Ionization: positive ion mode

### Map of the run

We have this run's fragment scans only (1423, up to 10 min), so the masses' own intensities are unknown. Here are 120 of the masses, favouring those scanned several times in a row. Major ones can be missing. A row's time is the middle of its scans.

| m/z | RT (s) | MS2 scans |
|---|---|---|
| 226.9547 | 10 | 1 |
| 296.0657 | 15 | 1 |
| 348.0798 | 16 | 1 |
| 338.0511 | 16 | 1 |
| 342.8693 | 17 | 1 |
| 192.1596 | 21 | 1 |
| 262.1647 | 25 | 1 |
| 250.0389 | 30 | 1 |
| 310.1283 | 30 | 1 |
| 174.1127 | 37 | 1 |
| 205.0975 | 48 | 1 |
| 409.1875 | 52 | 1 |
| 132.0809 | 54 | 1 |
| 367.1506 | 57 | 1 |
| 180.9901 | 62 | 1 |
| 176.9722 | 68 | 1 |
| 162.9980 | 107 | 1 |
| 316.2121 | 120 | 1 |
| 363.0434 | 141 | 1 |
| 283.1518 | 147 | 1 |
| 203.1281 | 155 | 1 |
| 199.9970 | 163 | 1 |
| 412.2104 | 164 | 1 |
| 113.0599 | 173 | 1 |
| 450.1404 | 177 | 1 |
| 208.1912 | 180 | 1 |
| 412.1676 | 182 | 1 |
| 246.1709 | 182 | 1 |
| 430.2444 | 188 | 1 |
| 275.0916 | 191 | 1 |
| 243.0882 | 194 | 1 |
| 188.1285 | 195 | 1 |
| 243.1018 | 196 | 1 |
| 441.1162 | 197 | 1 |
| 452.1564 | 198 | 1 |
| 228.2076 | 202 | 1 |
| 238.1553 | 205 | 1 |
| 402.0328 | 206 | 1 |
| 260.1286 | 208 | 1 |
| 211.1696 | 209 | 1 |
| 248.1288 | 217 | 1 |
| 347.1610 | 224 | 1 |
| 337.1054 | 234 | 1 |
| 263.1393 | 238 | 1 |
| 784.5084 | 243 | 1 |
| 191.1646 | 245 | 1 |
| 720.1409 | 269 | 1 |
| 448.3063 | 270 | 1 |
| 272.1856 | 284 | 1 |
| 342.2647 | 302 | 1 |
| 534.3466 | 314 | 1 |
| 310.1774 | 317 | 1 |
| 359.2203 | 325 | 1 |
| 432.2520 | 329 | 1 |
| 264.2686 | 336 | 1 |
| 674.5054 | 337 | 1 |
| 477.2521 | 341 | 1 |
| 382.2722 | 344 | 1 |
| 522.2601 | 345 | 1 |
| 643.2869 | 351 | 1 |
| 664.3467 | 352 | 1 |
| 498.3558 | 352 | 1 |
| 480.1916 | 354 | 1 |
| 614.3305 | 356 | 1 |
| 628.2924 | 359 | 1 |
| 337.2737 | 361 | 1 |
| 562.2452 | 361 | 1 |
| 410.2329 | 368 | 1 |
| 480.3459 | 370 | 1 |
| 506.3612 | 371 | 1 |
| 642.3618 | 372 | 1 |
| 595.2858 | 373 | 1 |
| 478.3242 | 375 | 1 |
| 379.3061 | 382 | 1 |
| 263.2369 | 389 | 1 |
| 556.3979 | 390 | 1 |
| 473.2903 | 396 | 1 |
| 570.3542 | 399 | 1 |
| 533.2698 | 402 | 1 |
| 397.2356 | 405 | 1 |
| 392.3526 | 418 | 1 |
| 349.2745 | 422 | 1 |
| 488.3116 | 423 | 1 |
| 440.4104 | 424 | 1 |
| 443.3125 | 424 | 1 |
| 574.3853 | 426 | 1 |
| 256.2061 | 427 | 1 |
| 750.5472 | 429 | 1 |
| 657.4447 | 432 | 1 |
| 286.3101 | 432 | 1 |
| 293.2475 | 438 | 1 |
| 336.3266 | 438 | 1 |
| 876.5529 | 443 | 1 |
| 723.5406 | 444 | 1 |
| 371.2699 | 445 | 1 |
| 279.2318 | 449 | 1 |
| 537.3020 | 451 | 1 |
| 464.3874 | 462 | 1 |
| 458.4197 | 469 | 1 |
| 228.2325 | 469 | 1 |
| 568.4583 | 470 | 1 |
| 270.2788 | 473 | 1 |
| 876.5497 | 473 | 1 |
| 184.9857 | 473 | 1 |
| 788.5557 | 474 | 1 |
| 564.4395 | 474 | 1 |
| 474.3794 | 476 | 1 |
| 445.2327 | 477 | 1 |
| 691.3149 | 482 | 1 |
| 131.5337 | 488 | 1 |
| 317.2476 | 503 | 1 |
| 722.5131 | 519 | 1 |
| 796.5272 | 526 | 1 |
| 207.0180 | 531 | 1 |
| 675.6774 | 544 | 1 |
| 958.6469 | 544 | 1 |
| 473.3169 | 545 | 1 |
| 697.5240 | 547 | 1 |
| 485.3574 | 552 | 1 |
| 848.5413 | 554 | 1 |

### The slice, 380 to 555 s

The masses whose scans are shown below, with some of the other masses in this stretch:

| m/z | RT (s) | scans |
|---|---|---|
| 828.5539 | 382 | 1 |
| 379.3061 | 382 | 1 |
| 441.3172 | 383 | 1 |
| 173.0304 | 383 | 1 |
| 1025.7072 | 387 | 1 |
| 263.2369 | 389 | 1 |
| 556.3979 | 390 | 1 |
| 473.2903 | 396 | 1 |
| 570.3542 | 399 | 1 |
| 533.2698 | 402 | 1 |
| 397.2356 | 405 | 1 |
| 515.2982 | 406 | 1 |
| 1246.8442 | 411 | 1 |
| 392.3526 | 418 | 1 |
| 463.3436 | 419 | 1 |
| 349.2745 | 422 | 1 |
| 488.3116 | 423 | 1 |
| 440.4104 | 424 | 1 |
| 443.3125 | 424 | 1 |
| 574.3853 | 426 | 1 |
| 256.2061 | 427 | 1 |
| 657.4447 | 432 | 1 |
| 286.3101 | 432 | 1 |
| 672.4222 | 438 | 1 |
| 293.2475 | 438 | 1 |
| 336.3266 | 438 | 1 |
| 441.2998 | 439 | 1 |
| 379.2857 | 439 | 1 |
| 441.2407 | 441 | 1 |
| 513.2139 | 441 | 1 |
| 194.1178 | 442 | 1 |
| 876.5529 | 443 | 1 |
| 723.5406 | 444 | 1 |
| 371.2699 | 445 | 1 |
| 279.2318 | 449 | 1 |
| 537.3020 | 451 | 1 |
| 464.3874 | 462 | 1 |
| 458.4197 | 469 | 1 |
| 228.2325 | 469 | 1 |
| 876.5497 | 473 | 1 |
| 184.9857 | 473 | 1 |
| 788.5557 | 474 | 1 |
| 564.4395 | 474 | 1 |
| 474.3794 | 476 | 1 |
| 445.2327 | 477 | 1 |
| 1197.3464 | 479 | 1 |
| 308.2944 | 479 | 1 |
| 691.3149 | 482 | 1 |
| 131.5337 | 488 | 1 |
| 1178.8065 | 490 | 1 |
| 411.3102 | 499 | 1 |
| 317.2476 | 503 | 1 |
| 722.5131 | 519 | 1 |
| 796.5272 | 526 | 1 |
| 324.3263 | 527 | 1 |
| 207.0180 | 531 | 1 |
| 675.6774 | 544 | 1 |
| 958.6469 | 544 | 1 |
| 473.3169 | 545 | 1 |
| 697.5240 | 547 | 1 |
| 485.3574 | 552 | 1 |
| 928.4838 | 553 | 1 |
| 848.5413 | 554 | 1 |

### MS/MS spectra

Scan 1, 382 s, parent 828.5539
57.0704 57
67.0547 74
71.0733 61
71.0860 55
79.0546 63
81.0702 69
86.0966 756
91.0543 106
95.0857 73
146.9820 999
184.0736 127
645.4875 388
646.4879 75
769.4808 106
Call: Ion C46H80NNaO8P+, likely [M+Na]+ of C46H80NO8P; structure open.
Assigned peaks:
  57.0704 C4H9+
  67.0547 C5H7+
  71.0860 C5H11+
  79.0546 C6H7+
  81.0702 C6H9+
  86.0966 C5H12N+
  91.0543 C7H7+
  95.0857 C7H11+
  146.9820 C2H5NaO4P+
  769.4808 C43H71NaO8P+ (loss of C3H9N)

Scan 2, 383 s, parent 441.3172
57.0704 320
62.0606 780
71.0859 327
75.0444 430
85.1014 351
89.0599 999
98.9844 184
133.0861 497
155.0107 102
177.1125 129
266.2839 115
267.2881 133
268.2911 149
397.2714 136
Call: Low-mass fragments fit 133.0861 C6H13O3+, 89.0599 C4H9O2+, 85.1014 C6H13+, 75.0444 C3H7O2+, 71.0859 C5H11+, 62.0606 C2H8NO+, 57.0704 C4H9+. No confident formula. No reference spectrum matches.

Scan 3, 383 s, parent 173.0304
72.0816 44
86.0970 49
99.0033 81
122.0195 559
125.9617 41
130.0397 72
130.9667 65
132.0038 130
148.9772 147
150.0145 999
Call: Reads as inorganic or metal-containing ion. This scan alone may not settle the call.

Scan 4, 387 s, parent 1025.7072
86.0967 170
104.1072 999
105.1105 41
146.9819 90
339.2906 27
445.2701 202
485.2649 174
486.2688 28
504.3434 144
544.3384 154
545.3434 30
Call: Low-mass fragments fit 104.1072 C5H14NO+, 86.0967 C5H12N+. No confident formula. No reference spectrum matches.

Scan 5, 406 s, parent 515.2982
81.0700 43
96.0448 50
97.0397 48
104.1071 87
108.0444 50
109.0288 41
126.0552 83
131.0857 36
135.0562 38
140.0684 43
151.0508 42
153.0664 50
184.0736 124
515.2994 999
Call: Low-mass fragments fit 153.0664 C7H9N2O2+, 131.0857 C10H11+, 126.0552 C6H8NO2+, 109.0288 C6H5O2+, 104.1071 C5H14NO+, 97.0397 C4H5N2O+, 96.0448 C5H6NO+, 81.0700 C6H9+. No confident formula. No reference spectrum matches.

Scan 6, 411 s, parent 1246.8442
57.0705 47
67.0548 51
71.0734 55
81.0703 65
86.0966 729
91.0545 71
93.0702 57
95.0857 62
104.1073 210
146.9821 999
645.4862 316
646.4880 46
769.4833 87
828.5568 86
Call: Low-mass fragments fit 104.1073 C5H14NO+, 95.0857 C7H11+, 93.0702 C7H9+, 91.0545 C7H7+, 86.0966 C5H12N+, 81.0703 C6H9+, 67.0548 C5H7+. No confident formula. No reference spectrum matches.

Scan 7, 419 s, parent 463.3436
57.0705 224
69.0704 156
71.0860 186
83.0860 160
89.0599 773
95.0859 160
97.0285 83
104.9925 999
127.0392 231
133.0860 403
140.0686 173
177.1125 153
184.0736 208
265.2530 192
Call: Low-mass fragments fit 127.0392 C6H7O3+, 97.0285 C5H5O2+, 95.0859 C7H11+, 89.0599 C4H9O2+, 83.0860 C6H11+, 71.0860 C5H11+, 69.0704 C5H9+, 57.0705 C4H9+. No confident formula. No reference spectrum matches.

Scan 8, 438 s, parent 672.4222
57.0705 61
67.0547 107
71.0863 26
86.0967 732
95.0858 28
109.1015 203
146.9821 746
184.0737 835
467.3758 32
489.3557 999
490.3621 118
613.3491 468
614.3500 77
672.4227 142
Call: A weak lead: PC 25:1;O, C33H64NO9P, [M+Na]+.
Assigned peaks:
  57.0705 C4H9+
  67.0547 C5H7+
  86.0967 C5H12N+
  109.1015 C8H13+
  146.9821 C2H5NaO4P+
  489.3557 C28H50NaO5+
  613.3491 C30H55NaO9P+ (loss of C3H9N)
  672.4227 C33H64NNaO9P+ (precursor)

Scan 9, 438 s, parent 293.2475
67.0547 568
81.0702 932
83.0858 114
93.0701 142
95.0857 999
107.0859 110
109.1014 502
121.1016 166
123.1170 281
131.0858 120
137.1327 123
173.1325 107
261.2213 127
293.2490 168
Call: A weak lead: FA 18:3 methyl ester, C19H32O2, [M+H]+.
Assigned peaks:
  67.0547 C5H7+
  81.0702 C6H9+
  83.0858 C6H11+
  93.0701 C7H9+
  95.0857 C7H11+
  107.0859 C8H11+
  109.1014 C8H13+
  121.1016 C9H13+
  123.1170 C9H15+
  131.0858 C10H11+
  137.1327 C10H17+
  261.2213 C18H29O+ (loss of CH4O)
  293.2490 C19H33O2+ (precursor)

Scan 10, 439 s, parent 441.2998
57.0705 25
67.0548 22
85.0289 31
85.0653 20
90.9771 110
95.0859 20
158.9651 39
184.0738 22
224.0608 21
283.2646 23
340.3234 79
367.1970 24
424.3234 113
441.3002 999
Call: Low-mass fragments fit 95.0859 C7H11+, 85.0653 C5H9O+, 85.0289 C4H5O2+, 67.0548 C5H7+, 57.0705 C4H9+. No confident formula. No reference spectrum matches.

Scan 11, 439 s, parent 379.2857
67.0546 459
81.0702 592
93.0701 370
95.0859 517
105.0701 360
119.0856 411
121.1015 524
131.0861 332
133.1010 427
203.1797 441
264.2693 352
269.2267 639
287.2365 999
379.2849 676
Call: Ion C23H39O4+, likely [M+H]+ of C23H38O4; structure open.
Assigned peaks:
  67.0546 C5H7+
  81.0702 C6H9+
  93.0701 C7H9+
  95.0859 C7H11+
  105.0701 C8H9+
  119.0856 C9H11+
  121.1015 C9H13+
  131.0861 C10H11+
  133.1010 C10H13+
  203.1797 C15H23+
  269.2267 C20H29+
  287.2365 C20H31O+ (loss of C3H8O3)
  379.2849 C23H39O4+ (precursor)

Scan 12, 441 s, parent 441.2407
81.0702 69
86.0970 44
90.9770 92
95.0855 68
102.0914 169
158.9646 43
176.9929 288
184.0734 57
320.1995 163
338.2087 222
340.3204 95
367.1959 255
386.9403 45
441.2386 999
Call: Low-mass fragments fit 102.0914 C5H12NO+, 95.0855 C7H11+, 86.0970 C5H12N+, 81.0702 C6H9+. No confident formula. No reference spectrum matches.

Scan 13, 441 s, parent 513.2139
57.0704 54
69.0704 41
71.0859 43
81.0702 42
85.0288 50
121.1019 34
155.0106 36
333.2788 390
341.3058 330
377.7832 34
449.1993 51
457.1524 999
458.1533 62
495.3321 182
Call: Tentative composition C23H40NaO7P2+. This ion alone may not settle the call.
Assigned peaks:
  57.0704 C4H9+
  69.0704 C5H9+
  71.0859 C5H11+
  81.0702 C6H9+
  85.0288 C4H5O2+
  333.2788 C22H37O2+
  449.1993 C22H36NaO4P2+ (loss of CH2O2 + H2O)
  457.1524 C19H32NaO7P2+ (loss of C4H8)

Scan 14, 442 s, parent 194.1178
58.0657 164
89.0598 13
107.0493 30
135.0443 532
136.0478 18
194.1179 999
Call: Tentatively (4-carboxyphenyl)methyl-trimethylazanium, C[N+](C)(C)Cc1ccc(C(=O)O)cc1 (C11H16NO2, [M]+).
Ranked candidates for C11H16NO2 [M]+:
  (4-carboxyphenyl)methyl-trimethylazanium, C[N+](C)(C)Cc1ccc(C(=O)O)cc1: 58%
  (3-carboxyphenyl)methyl-trimethylazanium, C[N+](C)(C)Cc1cccc(C(=O)O)c1: 6%
  none of these: 36%
Assigned peaks:
  58.0657 C3H8N+
  107.0493 C7H7O+ (loss of C4H9NO)
  135.0443 C8H7O2+ (loss of C3H9N)
  194.1179 C11H16NO2+ (precursor)

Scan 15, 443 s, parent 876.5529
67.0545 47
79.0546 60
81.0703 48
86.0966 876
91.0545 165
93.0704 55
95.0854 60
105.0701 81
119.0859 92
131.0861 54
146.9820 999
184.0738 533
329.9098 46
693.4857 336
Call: Probably PC 42:10, C50H80NO8P, as [M+Na]+.
Assigned peaks:
  67.0545 C5H7+
  79.0546 C6H7+
  81.0703 C6H9+
  86.0966 C5H12N+
  91.0545 C7H7+
  93.0704 C7H9+
  95.0854 C7H11+
  105.0701 C8H9+
  119.0859 C9H11+
  131.0861 C10H11+
  146.9820 C2H5NaO4P+

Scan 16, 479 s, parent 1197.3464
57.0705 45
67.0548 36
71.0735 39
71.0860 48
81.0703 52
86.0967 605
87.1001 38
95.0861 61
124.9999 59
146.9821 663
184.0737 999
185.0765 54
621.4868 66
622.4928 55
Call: Low-mass fragments fit 95.0861 C7H11+, 86.0967 C5H12N+, 81.0703 C6H9+. No confident formula. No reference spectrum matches.

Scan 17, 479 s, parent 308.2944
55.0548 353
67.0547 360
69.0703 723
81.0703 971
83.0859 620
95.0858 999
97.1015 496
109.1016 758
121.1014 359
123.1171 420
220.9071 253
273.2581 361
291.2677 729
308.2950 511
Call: A weak lead: FA 20:2 amide, C20H37NO, [M+H]+.
Assigned peaks:
  55.0548 C4H7+
  67.0547 C5H7+
  69.0703 C5H9+
  81.0703 C6H9+
  83.0859 C6H11+
  95.0858 C7H11+
  97.1015 C7H13+
  109.1016 C8H13+
  121.1014 C9H13+
  123.1171 C9H15+
  273.2581 C20H33+ (loss of H2O + NH3)
  291.2677 C20H35O+ (loss of NH3)
  308.2950 C20H38NO+ (precursor)

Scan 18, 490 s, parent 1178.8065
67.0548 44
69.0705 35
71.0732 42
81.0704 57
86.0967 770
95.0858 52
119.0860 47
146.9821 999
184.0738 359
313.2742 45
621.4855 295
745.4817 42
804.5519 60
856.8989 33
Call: Low-mass fragments fit 95.0858 C7H11+, 86.0967 C5H12N+, 81.0704 C6H9+. No confident formula. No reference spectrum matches.

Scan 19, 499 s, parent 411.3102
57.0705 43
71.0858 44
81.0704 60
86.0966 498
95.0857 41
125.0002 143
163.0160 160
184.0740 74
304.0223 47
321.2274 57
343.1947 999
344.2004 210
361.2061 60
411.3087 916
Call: Low-mass fragments fit 86.0966 C5H12N+, 81.0704 C6H9+. No confident formula. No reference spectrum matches.

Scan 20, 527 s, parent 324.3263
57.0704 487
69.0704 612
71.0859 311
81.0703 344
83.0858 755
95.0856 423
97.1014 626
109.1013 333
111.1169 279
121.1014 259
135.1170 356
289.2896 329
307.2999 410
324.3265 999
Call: Probably FA 21:1 amide, C21H41NO, as [M+H]+.
Assigned peaks:
  57.0704 C4H9+
  69.0704 C5H9+
  71.0859 C5H11+
  81.0703 C6H9+
  83.0858 C6H11+
  95.0856 C7H11+
  97.1014 C7H13+
  109.1013 C8H13+
  111.1169 C8H15+
  121.1014 C9H13+
  135.1170 C10H15+
  289.2896 C21H37+ (loss of H2O + NH3)
  307.2999 C21H39O+ (loss of NH3)
  324.3265 C21H42NO+ (precursor)

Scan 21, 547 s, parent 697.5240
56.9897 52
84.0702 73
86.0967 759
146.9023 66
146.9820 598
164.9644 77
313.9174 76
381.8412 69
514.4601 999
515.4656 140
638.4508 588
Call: Ion C37H75N2NaO6P+, likely [M+Na]+ of C37H75N2O6P; structure open.
Assigned peaks:
  86.0967 C5H12N+
  146.9820 C2H5NaO4P+
  514.4601 C32H61NNaO2+
  638.4508 C34H66NNaO6P+ (loss of C3H9N)

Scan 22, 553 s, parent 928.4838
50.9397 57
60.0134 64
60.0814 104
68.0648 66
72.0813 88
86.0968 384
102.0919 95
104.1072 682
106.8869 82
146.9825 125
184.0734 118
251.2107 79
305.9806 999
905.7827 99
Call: Low-mass fragments fit 104.1072 C5H14NO+, 102.0919 C5H12NO+, 86.0968 C5H12N+, 72.0813 C4H10N+, 60.0814 C3H10N+. No confident formula. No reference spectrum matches.

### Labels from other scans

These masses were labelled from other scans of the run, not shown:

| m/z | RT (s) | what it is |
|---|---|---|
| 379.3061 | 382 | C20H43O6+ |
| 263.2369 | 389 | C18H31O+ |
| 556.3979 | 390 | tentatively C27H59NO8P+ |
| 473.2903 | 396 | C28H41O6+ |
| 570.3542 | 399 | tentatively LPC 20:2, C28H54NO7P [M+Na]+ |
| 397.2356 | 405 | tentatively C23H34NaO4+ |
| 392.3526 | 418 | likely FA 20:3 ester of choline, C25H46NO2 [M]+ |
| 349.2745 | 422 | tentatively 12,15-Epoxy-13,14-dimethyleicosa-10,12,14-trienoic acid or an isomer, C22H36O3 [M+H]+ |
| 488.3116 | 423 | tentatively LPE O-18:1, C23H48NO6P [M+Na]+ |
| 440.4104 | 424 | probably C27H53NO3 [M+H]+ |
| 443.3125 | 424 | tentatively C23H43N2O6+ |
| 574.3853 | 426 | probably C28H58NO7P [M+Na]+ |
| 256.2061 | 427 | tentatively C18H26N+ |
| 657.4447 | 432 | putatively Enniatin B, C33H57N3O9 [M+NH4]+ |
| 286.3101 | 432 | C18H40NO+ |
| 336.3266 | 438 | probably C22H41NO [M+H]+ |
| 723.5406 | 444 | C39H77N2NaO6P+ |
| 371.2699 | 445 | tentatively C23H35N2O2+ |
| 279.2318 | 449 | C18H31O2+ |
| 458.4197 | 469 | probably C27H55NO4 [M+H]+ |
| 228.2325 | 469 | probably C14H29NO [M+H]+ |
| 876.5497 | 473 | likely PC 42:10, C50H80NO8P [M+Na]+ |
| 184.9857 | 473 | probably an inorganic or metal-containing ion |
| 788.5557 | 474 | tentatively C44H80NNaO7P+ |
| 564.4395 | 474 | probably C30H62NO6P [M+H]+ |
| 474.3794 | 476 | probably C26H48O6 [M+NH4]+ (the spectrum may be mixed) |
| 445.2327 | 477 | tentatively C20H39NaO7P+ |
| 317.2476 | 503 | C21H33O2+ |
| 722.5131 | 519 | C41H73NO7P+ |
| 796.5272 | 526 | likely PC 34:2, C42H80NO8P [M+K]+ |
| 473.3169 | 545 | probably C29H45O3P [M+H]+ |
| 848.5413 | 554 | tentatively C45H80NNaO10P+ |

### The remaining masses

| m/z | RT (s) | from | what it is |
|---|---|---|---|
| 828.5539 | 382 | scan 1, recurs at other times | probably C46H80NO8P [M+Na]+ (perhaps background, or a peak's tail) |
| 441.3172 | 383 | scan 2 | unknown |
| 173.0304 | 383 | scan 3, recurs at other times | probably an inorganic or metal-containing ion (perhaps background, or a peak's tail) |
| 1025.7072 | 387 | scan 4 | unknown |
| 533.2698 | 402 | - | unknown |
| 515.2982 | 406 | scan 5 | unknown |
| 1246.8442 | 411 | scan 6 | unknown |
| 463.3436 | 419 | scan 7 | unknown |
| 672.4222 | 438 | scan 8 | tentatively PC 25:1;O, C33H64NO9P [M+Na]+ |
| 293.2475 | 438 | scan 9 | tentatively FA 18:3 methyl ester, C19H32O2 [M+H]+ |
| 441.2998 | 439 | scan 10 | unknown |
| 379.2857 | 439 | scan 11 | probably C23H38O4 [M+H]+ |
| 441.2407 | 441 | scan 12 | unknown |
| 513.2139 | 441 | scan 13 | tentatively C23H40NaO7P2+ |
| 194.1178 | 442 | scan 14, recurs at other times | tentatively (4-carboxyphenyl)methyl-trimethylazanium, C11H16NO2 [M]+, usually a lab contaminant (perhaps background, or a peak's tail) |
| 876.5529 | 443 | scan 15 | likely PC 42:10, C50H80NO8P [M+Na]+ |
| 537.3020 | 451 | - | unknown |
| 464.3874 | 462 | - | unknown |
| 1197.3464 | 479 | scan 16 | unknown |
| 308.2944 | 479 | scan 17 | tentatively FA 20:2 amide, C20H37NO [M+H]+ |
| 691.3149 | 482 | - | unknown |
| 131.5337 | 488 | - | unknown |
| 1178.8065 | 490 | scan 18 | unknown |
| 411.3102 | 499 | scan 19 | unknown |
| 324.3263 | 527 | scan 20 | likely FA 21:1 amide, C21H41NO [M+H]+ |
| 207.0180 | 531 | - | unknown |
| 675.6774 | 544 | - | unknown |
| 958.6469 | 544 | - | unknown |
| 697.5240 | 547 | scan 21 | probably C37H75N2O6P [M+Na]+ |
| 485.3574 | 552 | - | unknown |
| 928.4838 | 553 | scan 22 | unknown |